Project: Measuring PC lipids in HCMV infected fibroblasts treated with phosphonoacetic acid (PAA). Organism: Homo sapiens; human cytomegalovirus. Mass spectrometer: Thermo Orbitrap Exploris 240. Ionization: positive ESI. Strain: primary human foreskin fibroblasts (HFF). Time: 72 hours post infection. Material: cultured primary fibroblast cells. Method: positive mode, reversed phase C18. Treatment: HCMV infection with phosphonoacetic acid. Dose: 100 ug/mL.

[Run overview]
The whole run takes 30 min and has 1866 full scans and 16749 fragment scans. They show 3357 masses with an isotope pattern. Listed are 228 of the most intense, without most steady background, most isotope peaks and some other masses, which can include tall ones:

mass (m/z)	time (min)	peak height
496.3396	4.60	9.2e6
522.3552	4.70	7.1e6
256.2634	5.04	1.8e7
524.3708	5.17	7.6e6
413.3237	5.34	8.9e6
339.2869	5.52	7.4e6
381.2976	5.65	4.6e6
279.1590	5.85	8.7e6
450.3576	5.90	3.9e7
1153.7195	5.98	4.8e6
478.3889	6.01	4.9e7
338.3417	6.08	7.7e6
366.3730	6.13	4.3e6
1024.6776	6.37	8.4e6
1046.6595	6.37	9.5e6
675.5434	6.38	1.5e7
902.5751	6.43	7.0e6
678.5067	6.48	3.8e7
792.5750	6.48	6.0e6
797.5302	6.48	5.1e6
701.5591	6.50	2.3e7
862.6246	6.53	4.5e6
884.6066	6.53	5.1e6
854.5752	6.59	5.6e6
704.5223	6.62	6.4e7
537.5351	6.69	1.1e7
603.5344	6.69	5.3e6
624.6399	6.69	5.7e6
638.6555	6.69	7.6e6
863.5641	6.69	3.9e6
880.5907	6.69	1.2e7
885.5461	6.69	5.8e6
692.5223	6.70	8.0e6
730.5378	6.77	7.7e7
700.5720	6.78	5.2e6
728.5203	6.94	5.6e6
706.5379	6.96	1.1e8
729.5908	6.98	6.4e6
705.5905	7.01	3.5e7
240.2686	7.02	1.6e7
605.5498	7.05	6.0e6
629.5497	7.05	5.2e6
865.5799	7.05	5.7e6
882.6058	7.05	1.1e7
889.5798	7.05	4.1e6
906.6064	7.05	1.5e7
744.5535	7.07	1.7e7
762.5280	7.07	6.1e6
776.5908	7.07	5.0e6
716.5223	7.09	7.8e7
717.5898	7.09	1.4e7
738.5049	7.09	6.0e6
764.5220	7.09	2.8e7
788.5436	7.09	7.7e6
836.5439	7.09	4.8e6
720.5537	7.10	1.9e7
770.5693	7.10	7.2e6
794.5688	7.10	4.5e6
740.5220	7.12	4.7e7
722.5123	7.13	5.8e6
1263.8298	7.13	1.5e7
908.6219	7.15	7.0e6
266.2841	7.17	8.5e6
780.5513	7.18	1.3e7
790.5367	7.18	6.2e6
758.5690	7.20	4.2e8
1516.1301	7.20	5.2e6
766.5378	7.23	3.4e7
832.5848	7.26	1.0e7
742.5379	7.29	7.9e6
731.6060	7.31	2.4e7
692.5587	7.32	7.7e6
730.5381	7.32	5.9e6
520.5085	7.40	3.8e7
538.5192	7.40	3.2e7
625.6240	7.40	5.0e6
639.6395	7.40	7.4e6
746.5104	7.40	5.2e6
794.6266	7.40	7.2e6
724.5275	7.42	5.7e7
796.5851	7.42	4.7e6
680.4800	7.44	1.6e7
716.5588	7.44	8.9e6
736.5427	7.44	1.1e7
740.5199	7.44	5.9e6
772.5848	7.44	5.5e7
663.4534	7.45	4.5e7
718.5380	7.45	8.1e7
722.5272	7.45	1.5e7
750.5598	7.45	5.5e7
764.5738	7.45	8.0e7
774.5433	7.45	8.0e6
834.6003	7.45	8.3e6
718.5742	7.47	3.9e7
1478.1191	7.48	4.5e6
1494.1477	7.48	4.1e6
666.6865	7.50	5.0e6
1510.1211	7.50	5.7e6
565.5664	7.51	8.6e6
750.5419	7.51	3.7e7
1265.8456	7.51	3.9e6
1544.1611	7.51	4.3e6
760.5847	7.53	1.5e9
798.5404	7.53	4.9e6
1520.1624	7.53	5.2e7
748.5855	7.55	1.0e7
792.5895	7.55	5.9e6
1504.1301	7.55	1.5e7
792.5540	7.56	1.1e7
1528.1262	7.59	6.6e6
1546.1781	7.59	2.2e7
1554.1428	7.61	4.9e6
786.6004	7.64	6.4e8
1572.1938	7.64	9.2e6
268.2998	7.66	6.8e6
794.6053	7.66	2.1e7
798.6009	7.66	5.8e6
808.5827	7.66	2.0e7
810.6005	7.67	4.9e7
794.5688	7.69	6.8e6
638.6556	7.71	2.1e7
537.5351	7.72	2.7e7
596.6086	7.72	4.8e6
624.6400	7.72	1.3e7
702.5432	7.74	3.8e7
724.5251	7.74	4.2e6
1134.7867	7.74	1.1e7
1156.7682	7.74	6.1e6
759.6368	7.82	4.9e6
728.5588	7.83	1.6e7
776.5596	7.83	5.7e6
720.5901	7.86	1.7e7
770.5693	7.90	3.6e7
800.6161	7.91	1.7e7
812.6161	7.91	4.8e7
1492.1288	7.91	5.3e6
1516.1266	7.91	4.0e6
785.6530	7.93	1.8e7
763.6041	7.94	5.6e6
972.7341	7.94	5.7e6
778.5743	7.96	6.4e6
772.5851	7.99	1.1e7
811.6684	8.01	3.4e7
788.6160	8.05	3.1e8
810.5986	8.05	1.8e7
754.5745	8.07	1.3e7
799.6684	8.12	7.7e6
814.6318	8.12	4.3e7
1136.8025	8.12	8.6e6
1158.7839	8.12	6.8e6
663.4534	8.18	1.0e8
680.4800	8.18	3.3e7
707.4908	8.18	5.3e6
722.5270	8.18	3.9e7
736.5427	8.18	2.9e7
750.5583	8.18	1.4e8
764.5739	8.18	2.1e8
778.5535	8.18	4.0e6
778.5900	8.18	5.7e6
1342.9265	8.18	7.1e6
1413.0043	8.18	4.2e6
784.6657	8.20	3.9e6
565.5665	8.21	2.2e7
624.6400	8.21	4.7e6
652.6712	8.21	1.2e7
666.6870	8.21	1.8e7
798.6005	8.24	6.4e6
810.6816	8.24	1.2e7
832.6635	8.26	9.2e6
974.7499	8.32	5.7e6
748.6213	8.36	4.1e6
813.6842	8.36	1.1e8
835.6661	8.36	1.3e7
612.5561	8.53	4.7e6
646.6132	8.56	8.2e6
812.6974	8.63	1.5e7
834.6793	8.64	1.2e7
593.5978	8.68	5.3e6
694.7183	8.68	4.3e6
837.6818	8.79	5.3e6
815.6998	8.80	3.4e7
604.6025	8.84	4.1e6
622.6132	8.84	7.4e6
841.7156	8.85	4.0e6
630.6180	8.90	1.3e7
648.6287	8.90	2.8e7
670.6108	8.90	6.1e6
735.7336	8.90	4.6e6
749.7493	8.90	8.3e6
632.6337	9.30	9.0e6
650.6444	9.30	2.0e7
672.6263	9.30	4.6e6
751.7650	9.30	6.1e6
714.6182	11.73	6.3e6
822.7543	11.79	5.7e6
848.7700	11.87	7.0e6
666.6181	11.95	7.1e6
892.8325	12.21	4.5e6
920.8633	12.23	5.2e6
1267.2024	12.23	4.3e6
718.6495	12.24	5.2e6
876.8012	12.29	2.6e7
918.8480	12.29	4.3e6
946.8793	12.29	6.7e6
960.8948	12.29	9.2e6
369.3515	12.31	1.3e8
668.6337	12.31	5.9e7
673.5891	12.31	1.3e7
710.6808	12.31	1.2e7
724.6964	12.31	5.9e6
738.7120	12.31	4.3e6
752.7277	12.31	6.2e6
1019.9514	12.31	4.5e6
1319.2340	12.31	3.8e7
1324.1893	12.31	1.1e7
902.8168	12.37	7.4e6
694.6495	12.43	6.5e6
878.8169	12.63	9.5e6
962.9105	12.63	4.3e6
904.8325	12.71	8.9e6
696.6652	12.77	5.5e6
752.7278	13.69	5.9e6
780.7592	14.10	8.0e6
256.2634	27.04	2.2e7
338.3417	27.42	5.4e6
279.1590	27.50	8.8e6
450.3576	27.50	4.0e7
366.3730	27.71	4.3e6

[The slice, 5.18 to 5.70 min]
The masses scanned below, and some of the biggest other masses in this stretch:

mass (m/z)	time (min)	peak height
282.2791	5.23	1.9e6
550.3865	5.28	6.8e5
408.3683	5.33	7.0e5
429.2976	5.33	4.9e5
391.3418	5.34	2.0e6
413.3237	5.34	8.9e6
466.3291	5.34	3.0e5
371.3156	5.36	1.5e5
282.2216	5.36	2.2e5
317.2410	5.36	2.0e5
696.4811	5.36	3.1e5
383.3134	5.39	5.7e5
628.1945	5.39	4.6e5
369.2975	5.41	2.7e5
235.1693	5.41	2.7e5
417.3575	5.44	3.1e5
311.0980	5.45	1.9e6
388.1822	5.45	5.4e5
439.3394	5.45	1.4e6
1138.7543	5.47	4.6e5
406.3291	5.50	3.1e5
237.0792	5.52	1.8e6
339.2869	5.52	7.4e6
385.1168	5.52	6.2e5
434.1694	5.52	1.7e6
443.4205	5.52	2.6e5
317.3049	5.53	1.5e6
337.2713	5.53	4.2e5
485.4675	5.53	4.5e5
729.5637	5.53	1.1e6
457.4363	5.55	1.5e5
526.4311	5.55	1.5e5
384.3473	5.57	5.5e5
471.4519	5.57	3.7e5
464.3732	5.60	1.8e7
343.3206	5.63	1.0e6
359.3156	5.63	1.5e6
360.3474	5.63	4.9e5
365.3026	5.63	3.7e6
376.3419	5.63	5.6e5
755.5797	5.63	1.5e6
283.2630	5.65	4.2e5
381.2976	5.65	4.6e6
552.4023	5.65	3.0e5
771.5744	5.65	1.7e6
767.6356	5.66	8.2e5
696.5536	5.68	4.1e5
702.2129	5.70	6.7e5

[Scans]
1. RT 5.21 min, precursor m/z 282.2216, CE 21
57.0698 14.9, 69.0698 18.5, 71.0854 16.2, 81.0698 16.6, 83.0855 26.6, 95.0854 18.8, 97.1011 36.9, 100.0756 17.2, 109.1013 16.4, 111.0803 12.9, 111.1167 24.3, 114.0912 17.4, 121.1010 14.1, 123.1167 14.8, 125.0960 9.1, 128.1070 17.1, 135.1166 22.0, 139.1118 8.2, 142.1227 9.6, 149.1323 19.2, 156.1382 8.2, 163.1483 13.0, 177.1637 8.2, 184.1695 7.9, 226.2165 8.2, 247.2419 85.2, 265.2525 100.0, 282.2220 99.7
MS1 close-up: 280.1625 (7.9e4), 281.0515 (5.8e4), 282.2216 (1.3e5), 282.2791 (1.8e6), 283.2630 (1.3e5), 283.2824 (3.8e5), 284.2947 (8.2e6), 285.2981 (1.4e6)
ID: Ion formula probably C20H28N+. The call may need more than this one scan. The spectrum may be mixed.
Peak assignments: 57.0698: C4H9+; 69.0698: C5H9+; 71.0854: C5H11+; 81.0698: C6H9+; 83.0855: C6H11+; 95.0854: C7H11+; 97.1011: C7H13+; 109.1013: C8H13+; 111.1167: C8H15+; 121.1010: C9H13+; 123.1167: C9H15+; 135.1166: C10H15+; 149.1323: C11H17+; 163.1483: C12H19+; 177.1637: C13H21+; 282.2220: C20H28N+ (precursor)

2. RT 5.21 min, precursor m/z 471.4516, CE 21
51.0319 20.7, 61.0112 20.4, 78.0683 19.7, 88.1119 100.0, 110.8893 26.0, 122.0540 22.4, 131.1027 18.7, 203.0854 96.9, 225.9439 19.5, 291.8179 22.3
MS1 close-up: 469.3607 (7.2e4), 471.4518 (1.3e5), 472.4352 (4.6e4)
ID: Ranked ion formulas (unconfirmed): C28H59N2O3+, score 0.10. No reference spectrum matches.

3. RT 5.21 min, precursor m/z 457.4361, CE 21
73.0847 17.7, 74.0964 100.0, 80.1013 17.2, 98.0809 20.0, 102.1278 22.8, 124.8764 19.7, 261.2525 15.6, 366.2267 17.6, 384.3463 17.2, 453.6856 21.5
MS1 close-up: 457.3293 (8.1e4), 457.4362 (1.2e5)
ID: Ranked ion formulas (unconfirmed): C27H57N2O3+, score 0.30. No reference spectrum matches.

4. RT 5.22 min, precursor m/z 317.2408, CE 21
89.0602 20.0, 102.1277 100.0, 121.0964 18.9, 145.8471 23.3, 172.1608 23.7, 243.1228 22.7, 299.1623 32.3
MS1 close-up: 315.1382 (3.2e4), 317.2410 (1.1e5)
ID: No formula scored well. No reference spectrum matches.

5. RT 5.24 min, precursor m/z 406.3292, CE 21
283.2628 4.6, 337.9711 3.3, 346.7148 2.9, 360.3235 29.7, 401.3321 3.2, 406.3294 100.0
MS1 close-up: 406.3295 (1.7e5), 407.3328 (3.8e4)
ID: Ion formula probably C23H45NNaO3+.
Peak assignments: 283.2628: C18H35O2+; 360.3235: C22H43NNaO+; 406.3294: C23H45NNaO3+ (precursor)
Possible structures for C23H45NO3 [M+Na]+ (probability): 0.10 Serinolamide A, CCCCCCCCCCCCCC=CCCC(=O)N(C)C(CO)COC; 0.90 not listed

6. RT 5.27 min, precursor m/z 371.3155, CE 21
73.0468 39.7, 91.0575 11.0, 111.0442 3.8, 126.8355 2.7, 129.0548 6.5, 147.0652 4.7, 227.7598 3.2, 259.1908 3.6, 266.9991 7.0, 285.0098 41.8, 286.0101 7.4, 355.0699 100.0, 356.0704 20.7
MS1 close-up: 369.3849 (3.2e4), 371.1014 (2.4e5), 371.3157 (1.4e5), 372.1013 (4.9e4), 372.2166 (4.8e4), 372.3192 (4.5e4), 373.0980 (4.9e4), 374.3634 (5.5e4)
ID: Reads as siloxane background ion. The spectrum may be mixed.

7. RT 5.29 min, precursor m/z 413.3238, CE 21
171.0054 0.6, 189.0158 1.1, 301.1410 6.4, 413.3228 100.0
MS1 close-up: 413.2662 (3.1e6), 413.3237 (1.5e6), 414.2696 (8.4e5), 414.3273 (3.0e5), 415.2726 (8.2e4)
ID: Ion formula probably C22H46NaO5+. This ion alone may not settle the call. The spectrum may be mixed.

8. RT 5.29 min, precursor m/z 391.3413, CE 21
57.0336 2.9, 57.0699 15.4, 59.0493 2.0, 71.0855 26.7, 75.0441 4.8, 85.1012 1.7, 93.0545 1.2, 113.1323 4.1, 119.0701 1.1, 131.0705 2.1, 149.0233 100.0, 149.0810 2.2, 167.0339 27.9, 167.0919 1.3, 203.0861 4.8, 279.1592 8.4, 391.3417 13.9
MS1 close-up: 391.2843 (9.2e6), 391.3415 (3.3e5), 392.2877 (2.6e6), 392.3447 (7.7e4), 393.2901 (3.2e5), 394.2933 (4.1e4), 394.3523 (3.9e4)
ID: Elutes with scan 7, and the two masses fit one molecule, C22H46O5, as [M+Na]+ there and [M+H]+ here. The ion is then C22H47O5+.

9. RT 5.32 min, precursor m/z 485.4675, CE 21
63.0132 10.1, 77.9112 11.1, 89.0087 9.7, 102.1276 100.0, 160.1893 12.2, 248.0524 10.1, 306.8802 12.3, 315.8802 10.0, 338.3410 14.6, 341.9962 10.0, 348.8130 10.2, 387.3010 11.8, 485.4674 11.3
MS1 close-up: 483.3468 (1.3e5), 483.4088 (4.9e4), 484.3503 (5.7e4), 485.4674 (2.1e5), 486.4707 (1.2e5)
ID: Ion formula probably C29H61N2O3+. A better scan would help confirm this.
Peak assignments: 102.1276: C6H16N+; 338.3410: C22H44NO+; 485.4674: C29H61N2O3+ (precursor)

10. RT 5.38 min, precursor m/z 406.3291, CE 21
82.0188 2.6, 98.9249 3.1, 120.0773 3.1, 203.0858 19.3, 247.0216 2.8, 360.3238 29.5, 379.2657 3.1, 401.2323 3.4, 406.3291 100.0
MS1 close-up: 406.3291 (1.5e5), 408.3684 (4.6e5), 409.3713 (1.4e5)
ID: Ion formula probably C23H45NNaO3+. This ion alone may not settle the call.
Peak assignments: 120.0773: C6H11NNa+; 360.3238: C22H43NNaO+; 406.3291: C23H45NNaO3+ (precursor)

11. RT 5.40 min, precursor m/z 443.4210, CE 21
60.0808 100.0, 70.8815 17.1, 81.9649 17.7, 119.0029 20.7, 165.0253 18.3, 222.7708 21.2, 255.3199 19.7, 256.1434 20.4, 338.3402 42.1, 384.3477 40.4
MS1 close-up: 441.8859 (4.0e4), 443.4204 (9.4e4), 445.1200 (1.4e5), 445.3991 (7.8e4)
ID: Ion formula probably C26H55N2O3+. A better scan would help confirm this.

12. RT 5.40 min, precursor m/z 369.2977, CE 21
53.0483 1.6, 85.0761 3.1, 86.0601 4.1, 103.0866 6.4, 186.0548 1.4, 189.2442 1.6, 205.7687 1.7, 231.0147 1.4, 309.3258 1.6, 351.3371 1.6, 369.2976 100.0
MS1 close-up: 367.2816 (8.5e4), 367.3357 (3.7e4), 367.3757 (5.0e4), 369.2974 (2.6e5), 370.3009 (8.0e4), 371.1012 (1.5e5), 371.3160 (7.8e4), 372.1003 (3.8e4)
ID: No formula scored well. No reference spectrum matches.

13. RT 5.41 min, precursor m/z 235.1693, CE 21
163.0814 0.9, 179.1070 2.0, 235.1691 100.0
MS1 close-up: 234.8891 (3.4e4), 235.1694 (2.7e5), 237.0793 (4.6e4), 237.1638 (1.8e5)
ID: Ion C15H23O2+, likely [M+H]+ of C15H22O2; structure open. A better scan would help confirm this.
Peak assignments: 179.1070: C11H15O2+; 235.1691: C15H23O2+ (precursor)
Possible structures for C15H22O2 [M+H]+ (probability): 0.37 3,5-Ditert-butyl-4-hydroxybenzaldehyde, CC(C)(C)c1cc(C=O)cc(C(C)(C)C)c1O; 0.63 not listed

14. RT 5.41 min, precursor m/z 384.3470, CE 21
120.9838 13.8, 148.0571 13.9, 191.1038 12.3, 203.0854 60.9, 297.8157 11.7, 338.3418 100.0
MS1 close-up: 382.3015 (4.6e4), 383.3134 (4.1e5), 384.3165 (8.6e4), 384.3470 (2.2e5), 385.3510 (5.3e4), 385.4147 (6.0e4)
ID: Composition C23H46NO3+; not identified further.

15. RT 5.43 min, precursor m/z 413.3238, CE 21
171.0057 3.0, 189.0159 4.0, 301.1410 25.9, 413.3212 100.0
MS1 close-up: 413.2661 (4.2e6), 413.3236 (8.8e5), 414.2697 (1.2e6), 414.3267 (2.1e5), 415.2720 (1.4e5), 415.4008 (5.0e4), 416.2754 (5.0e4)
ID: Ion formula probably C22H46NaO5+. This ion alone may not settle the call. The spectrum may be mixed.

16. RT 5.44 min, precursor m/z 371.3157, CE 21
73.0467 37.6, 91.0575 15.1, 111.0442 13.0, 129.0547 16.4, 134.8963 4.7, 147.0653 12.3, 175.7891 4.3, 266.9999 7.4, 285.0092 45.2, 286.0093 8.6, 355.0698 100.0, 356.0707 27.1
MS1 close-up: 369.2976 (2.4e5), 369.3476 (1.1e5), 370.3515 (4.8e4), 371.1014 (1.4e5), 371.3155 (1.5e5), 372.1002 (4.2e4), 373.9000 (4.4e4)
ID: Reads as siloxane background ion.

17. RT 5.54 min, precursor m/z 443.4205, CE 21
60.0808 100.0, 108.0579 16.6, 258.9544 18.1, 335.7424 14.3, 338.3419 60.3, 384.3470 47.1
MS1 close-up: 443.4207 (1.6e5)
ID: Composition C26H55N2O3+; not identified further.
Peak assignments: 60.0808: C3H10N+; 108.0579: C7H8O+•; 338.3419: C22H44NO+; 384.3470: C23H46NO3+

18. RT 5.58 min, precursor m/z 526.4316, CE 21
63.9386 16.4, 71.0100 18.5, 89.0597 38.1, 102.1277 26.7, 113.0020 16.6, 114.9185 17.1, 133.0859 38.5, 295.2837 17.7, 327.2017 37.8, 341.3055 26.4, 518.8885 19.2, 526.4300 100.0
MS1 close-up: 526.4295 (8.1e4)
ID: Ion formula probably C27H60NO8+. The call may need more than this one scan.
Peak assignments: 327.2017: C14H31O8+; 526.4300: C27H60NO8+ (precursor)

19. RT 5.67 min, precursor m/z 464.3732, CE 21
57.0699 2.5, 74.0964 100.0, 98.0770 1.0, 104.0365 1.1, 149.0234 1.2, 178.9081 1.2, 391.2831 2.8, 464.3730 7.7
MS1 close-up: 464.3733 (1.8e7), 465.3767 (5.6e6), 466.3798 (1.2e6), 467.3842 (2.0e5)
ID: Ion formula probably C28H50NO4+.
Peak assignments: 74.0964: C4H12N+; 464.3730: C28H50NO4+ (precursor)

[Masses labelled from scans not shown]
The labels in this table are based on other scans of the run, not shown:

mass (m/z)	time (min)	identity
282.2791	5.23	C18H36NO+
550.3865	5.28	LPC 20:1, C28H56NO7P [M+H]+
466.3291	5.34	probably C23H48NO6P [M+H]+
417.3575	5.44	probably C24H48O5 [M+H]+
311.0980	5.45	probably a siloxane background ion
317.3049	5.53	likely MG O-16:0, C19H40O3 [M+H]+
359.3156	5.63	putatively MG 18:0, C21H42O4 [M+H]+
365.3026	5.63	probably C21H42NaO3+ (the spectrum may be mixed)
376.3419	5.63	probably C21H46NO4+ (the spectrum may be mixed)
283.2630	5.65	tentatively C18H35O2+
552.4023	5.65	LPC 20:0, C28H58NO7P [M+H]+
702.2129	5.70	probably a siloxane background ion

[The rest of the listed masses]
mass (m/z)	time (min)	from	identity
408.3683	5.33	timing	probably [M+NH4]+ of the molecule that gives 413.3237 (tentatively C22H46O5)
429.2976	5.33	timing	probably [M+K]+ of the molecule that gives 413.3237 (tentatively C22H46O5)
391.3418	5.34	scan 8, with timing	probably [M+H]+ of the molecule that gives 413.3237 (tentatively C22H46O5)
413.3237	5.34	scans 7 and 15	tentatively C22H46NaO5+ (the spectrum may be mixed), which with 391.3418, 408.3683 and 429.2976 fits [M+Na]+ of C22H46O5
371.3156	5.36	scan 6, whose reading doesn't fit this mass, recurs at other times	unlabelled (perhaps background, or a peak's tail)
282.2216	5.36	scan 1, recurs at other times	tentatively C20H28N+ (the spectrum may be mixed) (perhaps background, or a peak's tail)
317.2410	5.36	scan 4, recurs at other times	unlabelled (perhaps background, or a peak's tail)
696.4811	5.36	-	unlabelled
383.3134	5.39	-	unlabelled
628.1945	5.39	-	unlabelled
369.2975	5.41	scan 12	unlabelled
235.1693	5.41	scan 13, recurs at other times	probably C15H22O2 [M+H]+ (perhaps background, or a peak's tail)
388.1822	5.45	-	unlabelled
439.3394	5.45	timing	probably [M+Na]+ of the molecule that gives 417.3575 (C24H48O5)
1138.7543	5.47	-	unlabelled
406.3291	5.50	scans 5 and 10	tentatively C23H45NNaO3+
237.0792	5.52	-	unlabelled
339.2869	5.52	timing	probably [M+Na]+ of the molecule that gives 317.3049 (likely MG O-16:0)
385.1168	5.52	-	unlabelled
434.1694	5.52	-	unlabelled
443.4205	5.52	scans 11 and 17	tentatively C26H55N2O3+
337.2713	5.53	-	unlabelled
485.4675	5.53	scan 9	tentatively C29H61N2O3+
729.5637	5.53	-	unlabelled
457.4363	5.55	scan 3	unlabelled
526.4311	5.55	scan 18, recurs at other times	tentatively C27H60NO8+ (perhaps background, or a peak's tail)
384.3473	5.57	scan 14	probably C23H46NO3+
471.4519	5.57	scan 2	unlabelled
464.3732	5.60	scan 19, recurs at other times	tentatively C28H50NO4+ (perhaps background, or a peak's tail)
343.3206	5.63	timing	probably [M+H]+ of the molecule that gives 365.3026 (C21H42O3)
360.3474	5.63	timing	probably [M+NH4]+ of the molecule that gives 365.3026 (C21H42O3)
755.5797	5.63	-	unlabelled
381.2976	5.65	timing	probably [M+Na]+ of the molecule that gives 359.3156 (putatively MG 18:0)
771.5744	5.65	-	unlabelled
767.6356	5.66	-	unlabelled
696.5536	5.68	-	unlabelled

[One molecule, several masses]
- At 5.34 min, 4 masses probably come from one molecule, C22H46O5: 413.3237 [M+Na]+, 391.3418 [M+H]+, 408.3683 [M+NH4]+ and 429.2976 [M+K]+.
- At 5.44 min, 2 masses probably come from one molecule, C24H48O5: 417.3575 [M+H]+ and 439.3394 [M+Na]+.
- At 5.53 min, 2 masses probably come from one molecule, likely MG O-16:0 (C19H40O3): 317.3049 [M+H]+ and 339.2869 [M+Na]+.
- At 5.63 min, 2 masses probably come from one molecule, putatively MG 18:0 (C21H42O4): 359.3156 [M+H]+ and 381.2976 [M+Na]+.
- At 5.63 min, 3 masses probably come from one molecule, C21H42O3: 365.3026 [M+Na]+, 343.3206 [M+H]+ and 360.3474 [M+NH4]+.